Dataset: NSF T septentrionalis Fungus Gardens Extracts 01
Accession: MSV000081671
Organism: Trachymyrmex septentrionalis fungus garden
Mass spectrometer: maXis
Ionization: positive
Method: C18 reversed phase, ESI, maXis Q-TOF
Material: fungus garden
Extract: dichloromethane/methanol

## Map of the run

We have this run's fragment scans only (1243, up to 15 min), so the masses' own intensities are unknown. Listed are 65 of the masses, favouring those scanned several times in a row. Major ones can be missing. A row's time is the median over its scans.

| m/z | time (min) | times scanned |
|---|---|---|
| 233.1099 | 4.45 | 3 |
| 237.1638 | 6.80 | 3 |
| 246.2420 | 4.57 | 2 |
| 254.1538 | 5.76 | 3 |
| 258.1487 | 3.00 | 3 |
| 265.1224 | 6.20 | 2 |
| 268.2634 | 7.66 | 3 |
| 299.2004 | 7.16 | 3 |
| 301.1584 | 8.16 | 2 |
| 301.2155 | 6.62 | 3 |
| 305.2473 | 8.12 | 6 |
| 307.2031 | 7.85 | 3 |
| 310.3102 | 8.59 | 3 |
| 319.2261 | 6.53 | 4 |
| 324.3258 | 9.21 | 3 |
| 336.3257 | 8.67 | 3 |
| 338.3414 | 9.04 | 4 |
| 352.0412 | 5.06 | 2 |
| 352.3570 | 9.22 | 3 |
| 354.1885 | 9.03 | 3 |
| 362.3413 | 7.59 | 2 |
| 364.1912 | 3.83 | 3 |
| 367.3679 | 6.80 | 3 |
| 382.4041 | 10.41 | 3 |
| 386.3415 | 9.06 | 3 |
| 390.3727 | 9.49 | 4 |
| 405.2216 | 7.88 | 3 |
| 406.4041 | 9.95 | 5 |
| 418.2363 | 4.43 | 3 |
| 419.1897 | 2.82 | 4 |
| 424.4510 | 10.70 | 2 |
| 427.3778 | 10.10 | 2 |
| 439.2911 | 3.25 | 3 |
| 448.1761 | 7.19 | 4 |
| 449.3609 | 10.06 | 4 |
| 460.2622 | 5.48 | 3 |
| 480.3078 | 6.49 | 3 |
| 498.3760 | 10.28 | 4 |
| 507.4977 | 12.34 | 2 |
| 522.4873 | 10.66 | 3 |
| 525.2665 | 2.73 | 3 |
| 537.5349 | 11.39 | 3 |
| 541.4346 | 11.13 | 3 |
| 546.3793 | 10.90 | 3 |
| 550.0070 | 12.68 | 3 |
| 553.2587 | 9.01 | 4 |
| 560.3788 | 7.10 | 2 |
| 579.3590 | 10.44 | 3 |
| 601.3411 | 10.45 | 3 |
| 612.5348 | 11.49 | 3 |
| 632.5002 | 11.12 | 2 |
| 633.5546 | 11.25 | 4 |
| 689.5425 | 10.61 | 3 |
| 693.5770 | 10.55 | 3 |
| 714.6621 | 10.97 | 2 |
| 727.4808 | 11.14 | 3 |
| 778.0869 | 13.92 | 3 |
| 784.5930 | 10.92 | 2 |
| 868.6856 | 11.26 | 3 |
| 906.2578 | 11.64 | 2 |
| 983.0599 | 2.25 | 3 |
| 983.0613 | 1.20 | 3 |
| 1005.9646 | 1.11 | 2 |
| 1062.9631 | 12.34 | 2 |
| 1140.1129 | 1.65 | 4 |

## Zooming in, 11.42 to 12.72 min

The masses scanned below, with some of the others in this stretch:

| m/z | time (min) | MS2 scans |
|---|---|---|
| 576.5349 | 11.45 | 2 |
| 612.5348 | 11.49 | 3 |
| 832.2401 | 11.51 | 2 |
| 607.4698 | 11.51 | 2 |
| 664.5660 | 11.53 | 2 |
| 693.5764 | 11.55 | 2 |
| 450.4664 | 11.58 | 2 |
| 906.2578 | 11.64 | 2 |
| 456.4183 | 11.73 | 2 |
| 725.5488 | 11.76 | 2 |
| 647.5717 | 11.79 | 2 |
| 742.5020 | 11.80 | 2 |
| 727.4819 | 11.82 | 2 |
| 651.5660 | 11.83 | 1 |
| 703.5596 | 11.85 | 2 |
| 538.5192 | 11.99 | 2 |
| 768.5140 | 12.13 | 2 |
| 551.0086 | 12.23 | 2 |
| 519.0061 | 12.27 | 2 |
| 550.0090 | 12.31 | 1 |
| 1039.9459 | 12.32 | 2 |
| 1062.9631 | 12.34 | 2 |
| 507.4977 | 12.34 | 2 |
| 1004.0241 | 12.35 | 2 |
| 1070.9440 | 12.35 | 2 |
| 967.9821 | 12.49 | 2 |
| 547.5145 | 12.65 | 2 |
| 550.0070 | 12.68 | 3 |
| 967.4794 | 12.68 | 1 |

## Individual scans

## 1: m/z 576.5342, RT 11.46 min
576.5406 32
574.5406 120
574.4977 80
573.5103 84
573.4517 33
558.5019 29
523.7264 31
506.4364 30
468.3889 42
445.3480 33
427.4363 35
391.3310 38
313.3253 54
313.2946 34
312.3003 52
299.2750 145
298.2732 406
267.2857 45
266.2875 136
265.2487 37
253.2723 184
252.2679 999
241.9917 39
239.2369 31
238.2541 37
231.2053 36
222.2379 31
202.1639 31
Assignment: A weak lead: Cer 37:3;O2, C37H69NO3, [M+H]+. Confidence 0.57.
Annotated peaks: 252.2679 C17H34N+; 298.2732 C18H36NO2+; 576.5406 precursor

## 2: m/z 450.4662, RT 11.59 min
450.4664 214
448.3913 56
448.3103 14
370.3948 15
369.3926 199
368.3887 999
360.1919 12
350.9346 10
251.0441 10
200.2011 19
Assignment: C30H60NO+; most likely C30H59NO as [M+H]+. No structure assigned. Confidence 0.80. Likely class: Fatty Acyls.
Annotated peaks: 368.3887 C24H50NO+ (loss of C6H10); 450.4664 precursor

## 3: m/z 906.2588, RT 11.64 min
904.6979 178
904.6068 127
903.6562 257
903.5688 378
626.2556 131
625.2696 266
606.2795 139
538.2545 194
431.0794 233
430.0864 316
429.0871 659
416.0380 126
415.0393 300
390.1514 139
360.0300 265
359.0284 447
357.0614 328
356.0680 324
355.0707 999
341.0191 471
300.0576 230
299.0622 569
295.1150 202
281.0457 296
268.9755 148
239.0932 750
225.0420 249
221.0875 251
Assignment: Likely siloxane background ion. A better scan would help confirm this. Confidence 0.93.

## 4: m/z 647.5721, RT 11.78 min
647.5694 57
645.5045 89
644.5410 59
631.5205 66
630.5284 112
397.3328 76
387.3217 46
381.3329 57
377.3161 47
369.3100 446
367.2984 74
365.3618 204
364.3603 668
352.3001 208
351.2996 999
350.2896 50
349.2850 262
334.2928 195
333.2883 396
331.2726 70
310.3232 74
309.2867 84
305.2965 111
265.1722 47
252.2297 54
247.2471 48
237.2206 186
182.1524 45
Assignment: Ion formula probably C40H75N2O4+. This ion alone may not settle the call. Confidence 0.69.
Annotated peaks: 237.2206 C16H29O+; 331.2726 C21H35N2O+; 333.2883 C21H37N2O+; 349.2850 C21H37N2O2+; 351.2996 C21H39N2O2+; 369.3100 C21H41N2O3+; 377.3161 C23H41N2O2+; 387.3217 C21H43N2O4+; 397.3328 C24H45O4+; 647.5694 precursor

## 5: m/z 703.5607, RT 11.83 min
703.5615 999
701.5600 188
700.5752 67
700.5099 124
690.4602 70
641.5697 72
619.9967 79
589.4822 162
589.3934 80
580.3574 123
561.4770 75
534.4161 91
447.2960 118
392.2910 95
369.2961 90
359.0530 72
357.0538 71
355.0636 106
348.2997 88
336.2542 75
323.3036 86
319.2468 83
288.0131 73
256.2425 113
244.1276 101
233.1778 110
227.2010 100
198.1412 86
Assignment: Ion formula probably C40H76N2NaO6+. This ion alone may not settle the call.

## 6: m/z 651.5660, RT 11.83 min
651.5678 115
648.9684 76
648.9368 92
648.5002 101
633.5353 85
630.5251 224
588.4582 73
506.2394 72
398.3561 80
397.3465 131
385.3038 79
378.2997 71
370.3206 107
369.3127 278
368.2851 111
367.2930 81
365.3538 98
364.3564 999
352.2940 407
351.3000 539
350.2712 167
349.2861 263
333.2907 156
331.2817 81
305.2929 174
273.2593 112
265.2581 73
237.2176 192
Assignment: C39H75N2O5+; most likely C39H74N2O5 as [M+H]+. No structure assigned. Confidence 0.92. Likely class: Carboxylic acids and derivatives. A better scan would help confirm this.
Annotated peaks: 333.2907 C21H37N2O+; 349.2861 C21H37N2O2+; 350.2712 C24H34N2+•; 351.3000 C21H39N2O2+; 364.3564 C24H46NO+; 365.3538 C23H45N2O+; 378.2997 C23H40NO3+; 651.5678 precursor
Candidates for C39H74N2O5 [M+H]+, with the chance of each: CCCCCCCCC=CCCCCCCCC(=O)OC(CCCCCCCCCCCCC)CC(=O)NC(CCCN)C(=O)O (in silico) (0.08); CCCCCCCCC=CCCCCCCCC(=O)OC(CCCCCCCC)CCCCCCC(=O)NC(CCCN)C(=O)O (0.07); not listed (0.85)

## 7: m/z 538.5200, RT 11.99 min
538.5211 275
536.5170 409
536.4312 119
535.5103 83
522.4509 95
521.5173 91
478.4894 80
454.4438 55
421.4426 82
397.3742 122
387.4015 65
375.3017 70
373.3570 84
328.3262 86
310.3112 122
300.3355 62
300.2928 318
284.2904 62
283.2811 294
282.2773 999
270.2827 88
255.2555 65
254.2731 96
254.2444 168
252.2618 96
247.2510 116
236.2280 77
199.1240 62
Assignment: The ion is C34H68NO3+.

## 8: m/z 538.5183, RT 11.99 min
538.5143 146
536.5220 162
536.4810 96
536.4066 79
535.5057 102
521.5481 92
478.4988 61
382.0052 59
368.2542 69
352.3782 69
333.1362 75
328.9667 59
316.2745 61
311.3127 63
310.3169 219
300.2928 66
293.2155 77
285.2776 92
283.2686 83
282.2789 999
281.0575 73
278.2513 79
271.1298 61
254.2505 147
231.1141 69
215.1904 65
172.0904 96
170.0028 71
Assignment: The ion is C34H68NO3+. Confidence 0.98. Likely class: Fatty Acyls.
Annotated peaks: 282.2789 C18H36NO+; 285.2776 C18H37O2+; 478.4988 C32H64NO+ (loss of C2H4O2); 538.5143 precursor

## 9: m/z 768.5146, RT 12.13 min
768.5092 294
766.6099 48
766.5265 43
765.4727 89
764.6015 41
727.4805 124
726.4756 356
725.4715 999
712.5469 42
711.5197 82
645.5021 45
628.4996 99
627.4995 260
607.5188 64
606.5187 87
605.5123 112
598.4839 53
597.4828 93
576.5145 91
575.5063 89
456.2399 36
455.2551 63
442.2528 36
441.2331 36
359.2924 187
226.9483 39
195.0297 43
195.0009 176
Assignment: Tentatively CCCCCCCCC=CCCCCCCCC(=O)NCCOP(=O)(O)OCC(COC(=O)CCCCCCCCCCCC)OC(=O)CCC or a related isomer (C40H76NO9P, [M+Na]+). This ion alone may not settle the call. Confidence 0.51.
Annotated peaks: 598.4839 C38H64NO4+; 725.4715 C38H71NaO9P+ (loss of C2H5N); 768.5092 precursor

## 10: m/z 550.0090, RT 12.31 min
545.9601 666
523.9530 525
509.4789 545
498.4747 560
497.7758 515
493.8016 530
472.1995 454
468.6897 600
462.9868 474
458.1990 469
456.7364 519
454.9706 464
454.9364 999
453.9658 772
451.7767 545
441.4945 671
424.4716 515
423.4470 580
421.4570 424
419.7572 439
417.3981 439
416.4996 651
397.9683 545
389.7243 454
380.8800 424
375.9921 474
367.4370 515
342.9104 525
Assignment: Likely inorganic or metal-containing ion. Confidence 0.65.

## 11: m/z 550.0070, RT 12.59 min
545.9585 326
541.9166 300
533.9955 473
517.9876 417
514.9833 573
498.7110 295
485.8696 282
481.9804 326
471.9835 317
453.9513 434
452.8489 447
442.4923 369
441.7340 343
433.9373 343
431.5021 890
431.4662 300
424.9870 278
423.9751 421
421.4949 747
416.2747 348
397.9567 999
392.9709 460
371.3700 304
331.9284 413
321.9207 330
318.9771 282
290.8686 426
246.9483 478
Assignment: Likely inorganic or metal-containing ion. Confidence 0.65.

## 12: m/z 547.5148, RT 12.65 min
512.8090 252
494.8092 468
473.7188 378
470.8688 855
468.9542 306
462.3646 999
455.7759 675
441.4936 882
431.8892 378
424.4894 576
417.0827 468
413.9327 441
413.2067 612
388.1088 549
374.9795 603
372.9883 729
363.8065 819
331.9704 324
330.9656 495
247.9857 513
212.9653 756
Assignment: Likely inorganic or metal-containing ion. Confidence 0.65.

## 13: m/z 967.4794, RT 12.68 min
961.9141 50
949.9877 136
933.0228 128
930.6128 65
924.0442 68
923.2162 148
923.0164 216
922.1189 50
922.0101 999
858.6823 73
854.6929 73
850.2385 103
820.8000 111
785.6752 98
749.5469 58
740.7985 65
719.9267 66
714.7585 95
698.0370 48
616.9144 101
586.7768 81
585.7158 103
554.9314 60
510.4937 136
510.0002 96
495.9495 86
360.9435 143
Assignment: Ion formula probably C54H72NaO14+. Some main peaks are unassigned, so the spectrum may be mixed.

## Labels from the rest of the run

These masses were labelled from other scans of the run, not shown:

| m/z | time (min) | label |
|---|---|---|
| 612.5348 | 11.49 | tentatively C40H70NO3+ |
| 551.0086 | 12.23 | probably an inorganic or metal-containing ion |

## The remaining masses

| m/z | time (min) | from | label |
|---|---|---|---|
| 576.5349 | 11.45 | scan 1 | tentatively Cer 37:3;O2, C37H69NO3 [M+H]+ |
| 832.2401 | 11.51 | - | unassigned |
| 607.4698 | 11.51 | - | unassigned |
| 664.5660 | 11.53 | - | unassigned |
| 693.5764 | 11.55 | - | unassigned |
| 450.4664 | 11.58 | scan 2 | probably C30H59NO [M+H]+ |
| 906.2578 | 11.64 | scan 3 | probably a siloxane background ion |
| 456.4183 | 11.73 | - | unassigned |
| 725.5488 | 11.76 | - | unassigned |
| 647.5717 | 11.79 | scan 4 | tentatively C40H75N2O4+ |
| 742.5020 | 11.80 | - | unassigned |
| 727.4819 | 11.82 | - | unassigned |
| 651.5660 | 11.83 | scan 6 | probably C39H74N2O5 [M+H]+ |
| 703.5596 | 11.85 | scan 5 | tentatively C40H76N2NaO6+ |
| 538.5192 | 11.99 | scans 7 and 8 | probably C34H68NO3+ |
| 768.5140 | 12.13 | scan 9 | tentatively CCCCCCCCC=CCCCCCCCC(=O)NCCOP(=O)(O)OCC(COC(=O)CCCCCCCCCCCC)OC(=O)CCC or an isomer, C40H76NO9P [M+Na]+ |
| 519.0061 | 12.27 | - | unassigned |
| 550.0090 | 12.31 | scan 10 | probably an inorganic or metal-containing ion |
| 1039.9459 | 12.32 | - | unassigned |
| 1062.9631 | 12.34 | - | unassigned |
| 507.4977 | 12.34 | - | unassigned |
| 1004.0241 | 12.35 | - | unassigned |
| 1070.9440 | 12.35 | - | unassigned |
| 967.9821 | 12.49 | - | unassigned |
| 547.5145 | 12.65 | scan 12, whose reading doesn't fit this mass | unassigned |
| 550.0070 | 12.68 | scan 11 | probably an inorganic or metal-containing ion |
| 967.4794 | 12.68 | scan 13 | tentatively C54H72NaO14+ (the spectrum may be mixed) |